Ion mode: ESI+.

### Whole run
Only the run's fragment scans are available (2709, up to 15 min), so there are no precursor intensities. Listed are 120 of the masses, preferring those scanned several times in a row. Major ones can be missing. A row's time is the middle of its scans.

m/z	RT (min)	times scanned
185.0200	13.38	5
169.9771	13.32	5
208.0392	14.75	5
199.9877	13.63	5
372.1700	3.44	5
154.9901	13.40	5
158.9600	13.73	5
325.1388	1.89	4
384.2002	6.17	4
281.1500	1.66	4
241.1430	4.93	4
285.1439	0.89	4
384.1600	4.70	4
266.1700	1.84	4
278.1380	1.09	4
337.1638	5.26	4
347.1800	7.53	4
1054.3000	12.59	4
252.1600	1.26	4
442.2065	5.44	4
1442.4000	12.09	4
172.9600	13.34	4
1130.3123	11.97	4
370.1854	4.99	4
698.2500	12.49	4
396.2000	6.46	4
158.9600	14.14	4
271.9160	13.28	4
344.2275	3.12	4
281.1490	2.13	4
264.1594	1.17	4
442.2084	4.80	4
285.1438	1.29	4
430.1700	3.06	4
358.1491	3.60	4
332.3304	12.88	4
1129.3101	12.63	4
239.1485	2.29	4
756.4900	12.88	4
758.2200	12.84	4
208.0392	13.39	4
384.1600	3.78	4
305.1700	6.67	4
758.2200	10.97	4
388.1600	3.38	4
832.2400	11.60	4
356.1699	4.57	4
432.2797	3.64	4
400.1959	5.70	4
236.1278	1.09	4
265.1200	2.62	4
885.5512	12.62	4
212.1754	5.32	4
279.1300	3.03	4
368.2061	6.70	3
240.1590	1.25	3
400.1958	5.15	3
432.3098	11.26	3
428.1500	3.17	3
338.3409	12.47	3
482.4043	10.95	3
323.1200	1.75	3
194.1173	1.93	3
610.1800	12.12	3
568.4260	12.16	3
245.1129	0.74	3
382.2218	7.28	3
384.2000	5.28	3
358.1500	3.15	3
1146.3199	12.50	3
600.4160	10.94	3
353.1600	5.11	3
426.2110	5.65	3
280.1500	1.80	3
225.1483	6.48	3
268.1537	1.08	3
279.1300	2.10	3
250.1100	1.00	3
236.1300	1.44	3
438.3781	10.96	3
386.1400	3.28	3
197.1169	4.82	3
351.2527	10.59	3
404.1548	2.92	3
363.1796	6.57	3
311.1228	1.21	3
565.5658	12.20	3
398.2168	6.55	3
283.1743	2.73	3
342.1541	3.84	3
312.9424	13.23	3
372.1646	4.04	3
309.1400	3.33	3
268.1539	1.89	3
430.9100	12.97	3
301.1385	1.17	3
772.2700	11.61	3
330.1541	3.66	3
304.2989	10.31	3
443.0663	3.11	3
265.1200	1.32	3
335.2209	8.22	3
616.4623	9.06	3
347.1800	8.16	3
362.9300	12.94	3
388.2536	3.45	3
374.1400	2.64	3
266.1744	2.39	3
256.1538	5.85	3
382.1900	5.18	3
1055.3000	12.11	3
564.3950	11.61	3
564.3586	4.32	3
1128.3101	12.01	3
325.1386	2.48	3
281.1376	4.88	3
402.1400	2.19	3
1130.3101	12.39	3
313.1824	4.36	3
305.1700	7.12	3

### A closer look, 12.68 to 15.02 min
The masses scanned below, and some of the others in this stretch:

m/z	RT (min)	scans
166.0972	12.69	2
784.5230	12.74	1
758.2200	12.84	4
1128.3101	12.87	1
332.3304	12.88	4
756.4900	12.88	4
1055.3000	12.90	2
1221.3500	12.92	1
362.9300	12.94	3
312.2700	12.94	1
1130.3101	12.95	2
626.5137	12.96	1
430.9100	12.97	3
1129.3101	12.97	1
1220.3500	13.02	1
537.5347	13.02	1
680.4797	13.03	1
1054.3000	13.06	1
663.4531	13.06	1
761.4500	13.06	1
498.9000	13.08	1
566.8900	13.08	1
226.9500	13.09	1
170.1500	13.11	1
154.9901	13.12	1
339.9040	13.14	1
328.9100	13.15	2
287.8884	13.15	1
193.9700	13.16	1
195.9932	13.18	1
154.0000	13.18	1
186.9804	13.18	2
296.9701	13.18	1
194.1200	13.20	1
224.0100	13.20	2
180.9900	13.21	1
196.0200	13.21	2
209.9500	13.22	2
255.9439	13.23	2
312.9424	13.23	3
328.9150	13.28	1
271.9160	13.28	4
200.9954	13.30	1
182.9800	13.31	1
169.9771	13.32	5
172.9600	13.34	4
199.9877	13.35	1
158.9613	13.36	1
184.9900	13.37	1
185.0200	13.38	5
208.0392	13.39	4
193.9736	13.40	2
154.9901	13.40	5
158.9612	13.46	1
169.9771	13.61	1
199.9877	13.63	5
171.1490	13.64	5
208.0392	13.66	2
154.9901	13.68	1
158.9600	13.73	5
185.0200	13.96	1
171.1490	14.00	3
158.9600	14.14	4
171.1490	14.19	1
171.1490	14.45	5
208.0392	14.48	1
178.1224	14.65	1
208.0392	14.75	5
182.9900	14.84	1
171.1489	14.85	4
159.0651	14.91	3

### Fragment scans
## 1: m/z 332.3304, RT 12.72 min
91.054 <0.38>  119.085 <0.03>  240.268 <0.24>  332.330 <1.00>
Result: [M]+ of C23H42N: Benzyl-dimethyl-tetradecylammonium, CCCCCCCCCCCCCC[N+](C)(C)Cc1ccccc1, or an isomer much like it.
Assigned peaks:
- m/z 332.330 C23H42N+ precursor
- m/z 240.268 C16H34N+
- m/z 119.085 C9H11+
- m/z 91.054 C7H7+

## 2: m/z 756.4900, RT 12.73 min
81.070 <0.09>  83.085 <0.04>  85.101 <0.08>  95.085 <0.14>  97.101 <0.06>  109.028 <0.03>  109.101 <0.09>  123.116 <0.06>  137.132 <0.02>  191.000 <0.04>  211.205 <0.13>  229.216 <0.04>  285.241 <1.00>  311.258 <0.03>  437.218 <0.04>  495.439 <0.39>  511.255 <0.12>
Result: Fragments are those of a sulfoquinovosyldiacylglycerol. Mass fits SQDG 14:0_14:0, C37H70O12S, as [M+NH4]+.
Assigned peaks:
- m/z 511.255 C23H43O10S+
- m/z 495.439 C31H59O4+
- m/z 437.218 C20H37O8S+
- m/z 285.241 C17H33O3+
- m/z 229.216 C14H29O2+
- m/z 211.205 C14H27O+
- m/z 191.000 C6H7O5S+
- m/z 123.116 C9H15+
- m/z 109.101 C8H13+
- m/z 97.101 C7H13+
- m/z 95.085 C7H11+
- m/z 85.101 C6H13+
- m/z 81.070 C6H9+

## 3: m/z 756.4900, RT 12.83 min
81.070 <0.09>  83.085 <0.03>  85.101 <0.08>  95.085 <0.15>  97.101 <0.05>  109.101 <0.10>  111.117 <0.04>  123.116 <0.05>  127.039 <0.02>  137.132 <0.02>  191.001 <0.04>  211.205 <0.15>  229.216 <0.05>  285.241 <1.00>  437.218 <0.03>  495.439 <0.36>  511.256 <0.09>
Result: The fragments point to sulfoquinovosyldiacylglycerol: SQDG 14:0_14:0, C37H70O12S, [M+NH4]+.
Assigned peaks:
- m/z 511.256 C23H43O10S+
- m/z 495.439 C31H59O4+
- m/z 285.241 C17H33O3+
- m/z 229.216 C14H29O2+
- m/z 211.205 C14H27O+
- m/z 123.116 C9H15+
- m/z 109.101 C8H13+
- m/z 97.101 C7H13+
- m/z 95.085 C7H11+
- m/z 85.101 C6H13+
- m/z 81.070 C6H9+

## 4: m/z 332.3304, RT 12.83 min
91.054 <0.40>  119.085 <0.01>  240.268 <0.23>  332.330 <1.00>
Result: [M]+ of C23H42N: Benzyl-dimethyl-tetradecylammonium, CCCCCCCCCCCCCC[N+](C)(C)Cc1ccccc1, or an isomer much like it. Class: Benzene and substituted derivatives.
Assigned peaks:
- m/z 332.330 C23H42N+ precursor
- m/z 240.268 C16H34N+
- m/z 91.054 C7H7+

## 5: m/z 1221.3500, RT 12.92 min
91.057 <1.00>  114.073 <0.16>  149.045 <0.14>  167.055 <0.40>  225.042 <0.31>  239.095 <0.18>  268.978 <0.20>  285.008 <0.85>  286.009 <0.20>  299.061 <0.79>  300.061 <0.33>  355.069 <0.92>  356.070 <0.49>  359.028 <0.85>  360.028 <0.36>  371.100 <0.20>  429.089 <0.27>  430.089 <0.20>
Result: Reads as siloxane background ion.

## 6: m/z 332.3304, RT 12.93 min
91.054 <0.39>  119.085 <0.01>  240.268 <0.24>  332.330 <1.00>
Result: [M]+ of C23H42N: Benzyl-dimethyl-tetradecylammonium, CCCCCCCCCCCCCC[N+](C)(C)Cc1ccccc1, or an isomer much like it. Class: Benzene and substituted derivatives.
Assigned peaks:
- m/z 332.330 C23H42N+ precursor
- m/z 240.268 C16H34N+
- m/z 91.054 C7H7+

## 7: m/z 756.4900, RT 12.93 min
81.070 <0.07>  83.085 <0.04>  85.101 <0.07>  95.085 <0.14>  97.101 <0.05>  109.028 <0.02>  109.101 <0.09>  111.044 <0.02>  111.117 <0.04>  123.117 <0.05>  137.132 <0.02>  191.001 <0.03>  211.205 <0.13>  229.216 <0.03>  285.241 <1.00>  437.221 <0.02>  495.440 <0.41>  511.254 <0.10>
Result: SQDG 14:0_14:0, C37H70O12S, [M+NH4]+; sulfoquinovosyldiacylglycerol by its class-specific fragments.
Assigned peaks:
- m/z 511.254 C23H43O10S+
- m/z 495.440 C31H59O4+
- m/z 285.241 C17H33O3+
- m/z 211.205 C14H27O+
- m/z 123.117 C9H15+
- m/z 111.117 C8H15+
- m/z 109.101 C8H13+
- m/z 97.101 C7H13+
- m/z 95.085 C7H11+
- m/z 85.101 C6H13+
- m/z 81.070 C6H9+

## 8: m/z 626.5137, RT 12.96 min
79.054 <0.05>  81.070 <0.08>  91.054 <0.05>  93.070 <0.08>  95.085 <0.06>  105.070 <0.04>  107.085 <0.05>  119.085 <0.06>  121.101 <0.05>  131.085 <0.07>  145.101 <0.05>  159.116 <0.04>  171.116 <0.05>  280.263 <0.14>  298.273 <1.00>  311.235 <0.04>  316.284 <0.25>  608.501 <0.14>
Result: Level 4: C40H68NO4+.
Assigned peaks:
- m/z 608.501 C40H66NO3+
- m/z 316.284 C18H38NO3+
- m/z 298.273 C18H36NO2+
- m/z 280.263 C18H34NO+
- m/z 171.116 C13H15+
- m/z 131.085 C10H11+
- m/z 119.085 C9H11+
- m/z 107.085 C8H11+
- m/z 105.070 C8H9+
- m/z 95.085 C7H11+
- m/z 93.070 C7H9+
- m/z 91.054 C7H7+
- m/z 81.070 C6H9+
- m/z 79.054 C6H7+

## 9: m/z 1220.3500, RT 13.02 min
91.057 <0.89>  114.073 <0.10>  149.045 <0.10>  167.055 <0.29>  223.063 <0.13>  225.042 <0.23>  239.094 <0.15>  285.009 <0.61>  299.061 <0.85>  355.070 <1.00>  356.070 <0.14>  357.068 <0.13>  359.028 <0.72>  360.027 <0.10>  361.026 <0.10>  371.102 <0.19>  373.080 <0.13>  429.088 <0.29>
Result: Reads as siloxane background ion.

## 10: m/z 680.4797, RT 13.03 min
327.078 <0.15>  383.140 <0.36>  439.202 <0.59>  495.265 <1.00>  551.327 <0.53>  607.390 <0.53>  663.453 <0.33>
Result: [M+NH4]+ of C42H63O4P: Tris(2,4-di-tert-butylphenyl)phosphate, CC(C)(C)c1ccc(OP(=O)(Oc2ccc(C(C)(C)C)cc2C(C)(C)C)Oc2ccc(C(C)(C)C)cc2C(C)(C)C)c(C(C)(C)C)c1, or an isomer much like it. Class: Organic phosphoric acids and derivatives.
Chance of each structure for C42H63O4P [M+NH4]+:
- Tris(2,4-di-tert-butylphenyl)phosphate, CC(C)(C)c1ccc(OP(=O)(Oc2ccc(C(C)(C)C)cc2C(C)(C)C)Oc2ccc(C(C)(C)C)cc2C(C)(C)C)c(C(C)(C)C)c1: 42%
- something else: 58%
Assigned peaks:
- m/z 663.453 C42H64O4P+
- m/z 607.390 C38H56O4P+
- m/z 551.327 C34H48O4P+
- m/z 495.265 C30H40O4P+
- m/z 439.202 C26H32O4P+
- m/z 383.140 C22H24O4P+
- m/z 327.078 C18H16O4P+

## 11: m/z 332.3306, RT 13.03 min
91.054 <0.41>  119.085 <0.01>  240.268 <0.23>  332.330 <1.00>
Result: [M]+ of C23H42N: Benzyl-dimethyl-tetradecylammonium, CCCCCCCCCCCCCC[N+](C)(C)Cc1ccccc1, or an isomer much like it. Class: Benzene and substituted derivatives.
Assigned peaks:
- m/z 332.330 C23H42N+ precursor
- m/z 240.268 C16H34N+
- m/z 91.054 C7H7+

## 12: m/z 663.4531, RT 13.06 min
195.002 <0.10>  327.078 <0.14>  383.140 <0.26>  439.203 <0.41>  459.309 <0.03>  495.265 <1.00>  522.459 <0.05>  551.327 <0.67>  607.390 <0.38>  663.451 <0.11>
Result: Comes out with scan 10, and together they fit one molecule, C42H63O4P, as [M+NH4]+ there and [M+H]+ here. C42H63O4P, seen as [M+H]+. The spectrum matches Tris(2,4-di-tert-butylphenyl)phosphate, CC(C)(C)c1ccc(OP(=O)(Oc2ccc(C(C)(C)C)cc2C(C)(C)C)Oc2ccc(C(C)(C)C)cc2C(C)(C)C)c(C(C)(C)C)c1 (MSI level 2).
Assigned peaks:
- m/z 663.451 C42H64O4P+ precursor
- m/z 607.390 C38H56O4P+
- m/z 551.327 C34H48O4P+
- m/z 495.265 C30H40O4P+
- m/z 439.203 C26H32O4P+
- m/z 383.140 C22H24O4P+

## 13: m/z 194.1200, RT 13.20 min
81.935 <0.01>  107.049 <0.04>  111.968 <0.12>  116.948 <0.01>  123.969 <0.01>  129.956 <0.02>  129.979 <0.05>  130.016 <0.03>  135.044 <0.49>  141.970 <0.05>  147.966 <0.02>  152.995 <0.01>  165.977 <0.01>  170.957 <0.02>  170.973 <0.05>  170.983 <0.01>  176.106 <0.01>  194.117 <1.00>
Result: The ion is C11H16NO2+.
Assigned peaks:
- m/z 194.117 C11H16NO2+ precursor
- m/z 135.044 C8H7O2+
- m/z 107.049 C7H7O+

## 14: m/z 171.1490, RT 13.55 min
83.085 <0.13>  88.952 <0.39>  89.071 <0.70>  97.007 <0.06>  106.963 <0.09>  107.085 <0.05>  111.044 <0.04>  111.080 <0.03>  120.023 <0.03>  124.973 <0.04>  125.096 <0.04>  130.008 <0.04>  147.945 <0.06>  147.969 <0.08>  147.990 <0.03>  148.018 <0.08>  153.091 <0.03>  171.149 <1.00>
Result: Likely formula C9H18N2O ([M+H]+, ion C9H19N2O+).
Assigned peaks:
- m/z 171.149 C9H19N2O+ precursor
- m/z 125.096 C8H13O+
- m/z 111.080 C7H11O+
- m/z 107.085 C8H11+
- m/z 89.071 C3H9N2O+
- m/z 83.085 C6H11+

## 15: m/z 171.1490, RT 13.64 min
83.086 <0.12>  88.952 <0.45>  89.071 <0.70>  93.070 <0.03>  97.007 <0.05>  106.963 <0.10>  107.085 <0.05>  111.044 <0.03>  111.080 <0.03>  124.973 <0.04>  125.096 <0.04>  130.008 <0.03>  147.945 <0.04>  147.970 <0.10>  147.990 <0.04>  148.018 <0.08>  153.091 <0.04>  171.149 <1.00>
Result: Likely formula C9H18N2O ([M+H]+, ion C9H19N2O+).
Assigned peaks:
- m/z 171.149 C9H19N2O+ precursor
- m/z 125.096 C8H13O+
- m/z 111.080 C7H11O+
- m/z 107.085 C8H11+
- m/z 93.070 C7H9+
- m/z 89.071 C3H9N2O+
- m/z 83.086 C6H11+

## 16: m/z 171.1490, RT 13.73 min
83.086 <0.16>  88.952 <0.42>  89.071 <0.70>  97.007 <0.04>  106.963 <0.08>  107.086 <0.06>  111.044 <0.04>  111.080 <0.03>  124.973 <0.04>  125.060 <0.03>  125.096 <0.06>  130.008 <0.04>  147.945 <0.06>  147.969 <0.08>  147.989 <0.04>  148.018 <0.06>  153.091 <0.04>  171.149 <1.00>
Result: Likely formula C9H18N2O ([M+H]+, ion C9H19N2O+).
Assigned peaks:
- m/z 171.149 C9H19N2O+ precursor
- m/z 125.096 C8H13O+
- m/z 111.080 C7H11O+
- m/z 107.086 C8H11+
- m/z 89.071 C3H9N2O+
- m/z 83.086 C6H11+

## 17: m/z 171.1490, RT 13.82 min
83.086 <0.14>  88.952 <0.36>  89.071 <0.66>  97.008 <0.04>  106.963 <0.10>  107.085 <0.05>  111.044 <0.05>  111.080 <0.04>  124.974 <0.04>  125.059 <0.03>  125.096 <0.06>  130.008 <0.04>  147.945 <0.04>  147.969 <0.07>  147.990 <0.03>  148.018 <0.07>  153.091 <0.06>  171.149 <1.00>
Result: Likely formula C9H18N2O ([M+H]+, ion C9H19N2O+).
Assigned peaks:
- m/z 171.149 C9H19N2O+ precursor
- m/z 125.096 C8H13O+
- m/z 111.080 C7H11O+
- m/z 107.085 C8H11+
- m/z 89.071 C3H9N2O+
- m/z 83.086 C6H11+

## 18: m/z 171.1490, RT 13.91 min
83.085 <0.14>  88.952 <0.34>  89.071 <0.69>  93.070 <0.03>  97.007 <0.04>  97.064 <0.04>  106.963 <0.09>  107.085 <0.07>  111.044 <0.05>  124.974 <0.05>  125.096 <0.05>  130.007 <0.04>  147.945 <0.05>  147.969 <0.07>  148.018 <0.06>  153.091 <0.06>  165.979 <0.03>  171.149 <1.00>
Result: Likely formula C9H18N2O ([M+H]+, ion C9H19N2O+).
Assigned peaks:
- m/z 171.149 C9H19N2O+ precursor
- m/z 125.096 C8H13O+
- m/z 107.085 C8H11+
- m/z 97.064 C6H9O+
- m/z 93.070 C7H9+
- m/z 89.071 C3H9N2O+
- m/z 83.085 C6H11+

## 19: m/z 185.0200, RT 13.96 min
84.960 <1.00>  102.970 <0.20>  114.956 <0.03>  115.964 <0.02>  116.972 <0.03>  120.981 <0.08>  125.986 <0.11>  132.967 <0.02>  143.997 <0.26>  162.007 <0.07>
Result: Reads as inorganic or metal-containing ion.

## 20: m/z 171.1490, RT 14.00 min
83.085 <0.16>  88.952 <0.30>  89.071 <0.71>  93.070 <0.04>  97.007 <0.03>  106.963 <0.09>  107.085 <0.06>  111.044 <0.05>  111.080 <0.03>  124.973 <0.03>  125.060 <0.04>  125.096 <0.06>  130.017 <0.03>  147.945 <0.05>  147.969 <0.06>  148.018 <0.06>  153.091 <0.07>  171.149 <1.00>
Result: Likely formula C9H18N2O ([M+H]+, ion C9H19N2O+).
Assigned peaks:
- m/z 171.149 C9H19N2O+ precursor
- m/z 125.096 C8H13O+
- m/z 111.080 C7H11O+
- m/z 107.085 C8H11+
- m/z 93.070 C7H9+
- m/z 89.071 C3H9N2O+
- m/z 83.085 C6H11+

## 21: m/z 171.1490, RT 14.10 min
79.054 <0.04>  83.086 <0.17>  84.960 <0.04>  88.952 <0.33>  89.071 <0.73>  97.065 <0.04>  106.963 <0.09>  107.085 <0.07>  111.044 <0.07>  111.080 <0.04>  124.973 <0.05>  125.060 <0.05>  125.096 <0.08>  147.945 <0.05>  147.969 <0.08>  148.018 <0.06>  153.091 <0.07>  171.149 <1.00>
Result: Likely formula C9H18N2O ([M+H]+, ion C9H19N2O+).
Assigned peaks:
- m/z 171.149 C9H19N2O+ precursor
- m/z 125.096 C8H13O+
- m/z 111.080 C7H11O+
- m/z 107.085 C8H11+
- m/z 97.065 C6H9O+
- m/z 89.071 C3H9N2O+
- m/z 83.086 C6H11+
- m/z 79.054 C6H7+

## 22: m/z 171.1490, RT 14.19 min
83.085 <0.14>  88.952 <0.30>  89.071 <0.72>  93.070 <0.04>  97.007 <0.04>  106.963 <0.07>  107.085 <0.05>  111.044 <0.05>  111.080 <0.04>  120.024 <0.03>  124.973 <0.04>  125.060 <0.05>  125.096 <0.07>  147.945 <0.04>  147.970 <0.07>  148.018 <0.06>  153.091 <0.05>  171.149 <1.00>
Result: Likely formula C9H18N2O ([M+H]+, ion C9H19N2O+).
Assigned peaks:
- m/z 171.149 C9H19N2O+ precursor
- m/z 125.096 C8H13O+
- m/z 111.080 C7H11O+
- m/z 107.085 C8H11+
- m/z 93.070 C7H9+
- m/z 89.071 C3H9N2O+
- m/z 83.085 C6H11+

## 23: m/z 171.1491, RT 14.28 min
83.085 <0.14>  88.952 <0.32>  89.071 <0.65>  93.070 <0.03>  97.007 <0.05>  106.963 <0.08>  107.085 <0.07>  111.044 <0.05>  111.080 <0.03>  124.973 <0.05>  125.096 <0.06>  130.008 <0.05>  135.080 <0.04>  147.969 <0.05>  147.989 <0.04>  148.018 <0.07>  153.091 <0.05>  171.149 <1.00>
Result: Likely formula C9H18N2O ([M+H]+, ion C9H19N2O+).
Assigned peaks:
- m/z 171.149 C9H19N2O+ precursor
- m/z 125.096 C8H13O+
- m/z 111.080 C7H11O+
- m/z 107.085 C8H11+
- m/z 93.070 C7H9+
- m/z 89.071 C3H9N2O+
- m/z 83.085 C6H11+

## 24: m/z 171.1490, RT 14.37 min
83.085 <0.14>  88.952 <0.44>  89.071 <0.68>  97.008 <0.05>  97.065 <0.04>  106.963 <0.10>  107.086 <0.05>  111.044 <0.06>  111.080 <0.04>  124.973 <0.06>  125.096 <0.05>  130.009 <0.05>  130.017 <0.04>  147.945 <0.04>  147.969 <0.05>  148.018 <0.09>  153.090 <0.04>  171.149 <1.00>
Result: Likely formula C9H18N2O ([M+H]+, ion C9H19N2O+).
Assigned peaks:
- m/z 171.149 C9H19N2O+ precursor
- m/z 125.096 C8H13O+
- m/z 111.080 C7H11O+
- m/z 107.086 C8H11+
- m/z 97.065 C6H9O+
- m/z 89.071 C3H9N2O+
- m/z 83.085 C6H11+

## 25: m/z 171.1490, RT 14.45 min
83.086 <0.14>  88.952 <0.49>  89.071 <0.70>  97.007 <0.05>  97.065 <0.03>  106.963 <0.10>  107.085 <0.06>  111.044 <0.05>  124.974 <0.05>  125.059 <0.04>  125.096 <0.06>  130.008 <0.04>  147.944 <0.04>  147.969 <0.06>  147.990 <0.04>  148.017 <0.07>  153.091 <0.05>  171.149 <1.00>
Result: Likely formula C9H18N2O ([M+H]+, ion C9H19N2O+).
Assigned peaks:
- m/z 171.149 C9H19N2O+ precursor
- m/z 125.096 C8H13O+
- m/z 107.085 C8H11+
- m/z 97.065 C6H9O+
- m/z 89.071 C3H9N2O+
- m/z 83.086 C6H11+

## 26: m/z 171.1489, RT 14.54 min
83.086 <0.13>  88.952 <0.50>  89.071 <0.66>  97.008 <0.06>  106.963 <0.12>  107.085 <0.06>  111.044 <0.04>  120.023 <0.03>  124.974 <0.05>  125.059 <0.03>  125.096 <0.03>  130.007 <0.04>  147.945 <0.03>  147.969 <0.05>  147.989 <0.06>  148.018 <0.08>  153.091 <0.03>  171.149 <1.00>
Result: Likely formula C9H18N2O ([M+H]+, ion C9H19N2O+).
Assigned peaks:
- m/z 171.149 C9H19N2O+ precursor
- m/z 125.096 C8H13O+
- m/z 107.085 C8H11+
- m/z 89.071 C3H9N2O+
- m/z 83.086 C6H11+

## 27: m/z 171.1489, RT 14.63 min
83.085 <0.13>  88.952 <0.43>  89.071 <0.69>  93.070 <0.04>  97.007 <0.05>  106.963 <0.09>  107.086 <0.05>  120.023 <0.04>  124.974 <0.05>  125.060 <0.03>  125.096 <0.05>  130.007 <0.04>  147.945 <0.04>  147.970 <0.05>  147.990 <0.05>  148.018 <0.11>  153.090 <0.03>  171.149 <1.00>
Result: Likely formula C9H18N2O ([M+H]+, ion C9H19N2O+).
Assigned peaks:
- m/z 171.149 C9H19N2O+ precursor
- m/z 125.096 C8H13O+
- m/z 107.086 C8H11+
- m/z 93.070 C7H9+
- m/z 89.071 C3H9N2O+
- m/z 83.085 C6H11+

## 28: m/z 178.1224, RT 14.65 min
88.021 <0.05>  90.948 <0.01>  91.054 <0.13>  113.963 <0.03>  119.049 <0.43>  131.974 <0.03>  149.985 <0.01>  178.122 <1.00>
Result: The ion is C11H16NO+.
Chance of each structure for C11H16NO [M]+:
- [(E)-2-(4-hydroxyphenyl)ethenyl]-trimethylazanium, C[N+](C)(C)C=Cc1ccc(O)cc1: 12%
- trimethyl(phenacyl)azanium, C[N+](C)(C)CC(=O)c1ccccc1: 10%
- trimethyl-(4-methylbenzoyl)azanium, Cc1ccc(C(=O)[N+](C)(C)C)cc1: 6%
- (2-formylphenyl)methyl-trimethylazanium, C[N+](C)(C)Cc1ccccc1C=O: 5%
- something else: 67%
Assigned peaks:
- m/z 178.122 C11H16NO+ precursor
- m/z 119.049 C8H7O+
- m/z 91.054 C7H7+

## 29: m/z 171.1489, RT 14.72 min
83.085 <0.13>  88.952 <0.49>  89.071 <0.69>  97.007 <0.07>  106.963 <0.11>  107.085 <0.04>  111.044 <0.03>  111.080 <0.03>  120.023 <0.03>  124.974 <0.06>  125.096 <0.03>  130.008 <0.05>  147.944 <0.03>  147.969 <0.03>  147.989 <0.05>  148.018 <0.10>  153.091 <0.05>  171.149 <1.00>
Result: Likely formula C9H18N2O ([M+H]+, ion C9H19N2O+).
Assigned peaks:
- m/z 171.149 C9H19N2O+ precursor
- m/z 125.096 C8H13O+
- m/z 111.080 C7H11O+
- m/z 107.085 C8H11+
- m/z 89.071 C3H9N2O+
- m/z 83.085 C6H11+

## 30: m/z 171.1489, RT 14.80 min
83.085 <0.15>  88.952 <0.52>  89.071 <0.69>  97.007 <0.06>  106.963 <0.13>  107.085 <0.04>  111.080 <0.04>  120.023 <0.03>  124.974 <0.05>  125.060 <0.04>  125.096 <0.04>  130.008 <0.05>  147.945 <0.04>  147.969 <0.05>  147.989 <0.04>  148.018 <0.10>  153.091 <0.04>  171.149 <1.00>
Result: Likely formula C9H18N2O ([M+H]+, ion C9H19N2O+).
Assigned peaks:
- m/z 171.149 C9H19N2O+ precursor
- m/z 125.096 C8H13O+
- m/z 111.080 C7H11O+
- m/z 107.085 C8H11+
- m/z 89.071 C3H9N2O+
- m/z 83.085 C6H11+

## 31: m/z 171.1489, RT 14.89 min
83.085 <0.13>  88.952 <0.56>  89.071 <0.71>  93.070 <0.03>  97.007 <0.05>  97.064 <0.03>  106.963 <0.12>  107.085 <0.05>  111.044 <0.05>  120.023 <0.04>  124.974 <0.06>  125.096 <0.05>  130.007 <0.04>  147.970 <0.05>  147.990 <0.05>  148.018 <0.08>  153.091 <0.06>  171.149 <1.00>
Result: Likely formula C9H18N2O ([M+H]+, ion C9H19N2O+).
Assigned peaks:
- m/z 171.149 C9H19N2O+ precursor
- m/z 125.096 C8H13O+
- m/z 107.085 C8H11+
- m/z 97.064 C6H9O+
- m/z 93.070 C7H9+
- m/z 89.071 C3H9N2O+
- m/z 83.085 C6H11+

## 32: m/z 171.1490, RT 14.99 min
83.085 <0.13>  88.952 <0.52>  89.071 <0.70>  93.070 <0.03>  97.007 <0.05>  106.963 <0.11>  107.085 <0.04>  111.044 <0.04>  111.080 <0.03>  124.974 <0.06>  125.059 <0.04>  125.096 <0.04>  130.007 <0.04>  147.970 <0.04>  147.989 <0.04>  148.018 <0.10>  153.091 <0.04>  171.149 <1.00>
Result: Likely formula C9H18N2O ([M+H]+, ion C9H19N2O+).
Assigned peaks:
- m/z 171.149 C9H19N2O+ precursor
- m/z 125.096 C8H13O+
- m/z 111.080 C7H11O+
- m/z 107.085 C8H11+
- m/z 93.070 C7H9+
- m/z 89.071 C3H9N2O+
- m/z 83.085 C6H11+

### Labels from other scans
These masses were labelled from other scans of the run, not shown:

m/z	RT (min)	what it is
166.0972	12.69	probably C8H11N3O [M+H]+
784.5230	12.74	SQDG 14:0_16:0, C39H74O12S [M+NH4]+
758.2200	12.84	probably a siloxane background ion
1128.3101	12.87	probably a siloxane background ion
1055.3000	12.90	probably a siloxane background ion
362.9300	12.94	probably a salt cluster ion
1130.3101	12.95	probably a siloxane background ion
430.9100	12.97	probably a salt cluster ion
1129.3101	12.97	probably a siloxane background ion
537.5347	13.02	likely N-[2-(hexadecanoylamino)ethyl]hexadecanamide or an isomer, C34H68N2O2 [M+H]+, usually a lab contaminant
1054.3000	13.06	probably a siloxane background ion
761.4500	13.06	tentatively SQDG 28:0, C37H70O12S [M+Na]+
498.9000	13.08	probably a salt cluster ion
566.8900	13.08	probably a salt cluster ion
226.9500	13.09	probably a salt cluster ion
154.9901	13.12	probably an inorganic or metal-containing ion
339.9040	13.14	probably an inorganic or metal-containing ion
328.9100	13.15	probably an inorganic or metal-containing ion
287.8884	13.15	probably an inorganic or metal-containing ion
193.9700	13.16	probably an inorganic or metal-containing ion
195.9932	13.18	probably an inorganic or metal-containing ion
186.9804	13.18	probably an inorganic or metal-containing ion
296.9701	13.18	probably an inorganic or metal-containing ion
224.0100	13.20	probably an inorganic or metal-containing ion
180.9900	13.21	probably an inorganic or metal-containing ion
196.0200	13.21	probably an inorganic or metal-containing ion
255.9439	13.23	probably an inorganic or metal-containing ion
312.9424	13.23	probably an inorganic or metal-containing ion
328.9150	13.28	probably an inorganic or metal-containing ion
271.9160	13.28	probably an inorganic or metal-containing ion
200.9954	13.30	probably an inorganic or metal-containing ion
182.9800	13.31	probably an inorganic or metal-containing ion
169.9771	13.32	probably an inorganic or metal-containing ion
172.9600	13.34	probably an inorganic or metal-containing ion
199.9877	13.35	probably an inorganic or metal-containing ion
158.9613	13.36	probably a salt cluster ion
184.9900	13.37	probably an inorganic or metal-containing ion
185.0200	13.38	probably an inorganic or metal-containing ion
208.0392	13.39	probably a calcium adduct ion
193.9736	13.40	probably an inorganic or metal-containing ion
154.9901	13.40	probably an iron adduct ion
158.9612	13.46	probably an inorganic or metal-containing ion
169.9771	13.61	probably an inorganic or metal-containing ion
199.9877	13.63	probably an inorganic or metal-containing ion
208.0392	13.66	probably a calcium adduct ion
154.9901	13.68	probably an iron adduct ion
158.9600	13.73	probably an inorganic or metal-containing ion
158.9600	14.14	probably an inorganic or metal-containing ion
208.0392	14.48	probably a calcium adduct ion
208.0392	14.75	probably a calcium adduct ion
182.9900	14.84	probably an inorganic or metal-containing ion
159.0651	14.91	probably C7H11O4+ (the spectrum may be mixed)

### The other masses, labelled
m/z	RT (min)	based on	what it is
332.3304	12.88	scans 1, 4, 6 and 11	Benzyl-dimethyl-tetradecylammonium or an isomer, C23H42N [M]+, usually a lab contaminant
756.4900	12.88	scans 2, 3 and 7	SQDG 14:0_14:0, C37H70O12S [M+NH4]+
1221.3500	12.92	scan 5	probably a siloxane background ion
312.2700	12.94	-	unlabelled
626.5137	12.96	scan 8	C40H68NO4+
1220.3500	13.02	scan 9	probably a siloxane background ion
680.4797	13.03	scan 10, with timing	probably [M+NH4]+ of the molecule that gives 663.4531 (putatively Tris(2,4-di-tert-butylphenyl)phosphate), usually a lab contaminant
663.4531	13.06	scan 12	putatively Tris(2,4-di-tert-butylphenyl)phosphate, C42H63O4P [M+H]+, usually a lab contaminant
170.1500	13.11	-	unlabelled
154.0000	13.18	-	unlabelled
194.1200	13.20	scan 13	C11H16NO2+
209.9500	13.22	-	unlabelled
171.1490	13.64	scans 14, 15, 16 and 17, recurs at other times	probably C9H18N2O [M+H]+ (perhaps background, or a peak's tail)
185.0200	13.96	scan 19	probably an inorganic or metal-containing ion
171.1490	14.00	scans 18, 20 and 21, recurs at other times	probably C9H18N2O [M+H]+ (perhaps background, or a peak's tail)
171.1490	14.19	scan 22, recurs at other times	probably C9H18N2O [M+H]+ (perhaps background, or a peak's tail)
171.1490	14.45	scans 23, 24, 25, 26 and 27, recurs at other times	probably C9H18N2O [M+H]+ (perhaps background, or a peak's tail)
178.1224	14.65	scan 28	C11H16NO+
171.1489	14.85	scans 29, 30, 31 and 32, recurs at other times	probably C9H18N2O [M+H]+ (perhaps background, or a peak's tail)

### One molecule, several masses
- At 13.06 min, 2 masses probably come from one molecule, putatively Tris(2,4-di-tert-butylphenyl)phosphate (C42H63O4P), usually a lab contaminant: 663.4531 [M+H]+ and 680.4797 [M+NH4]+.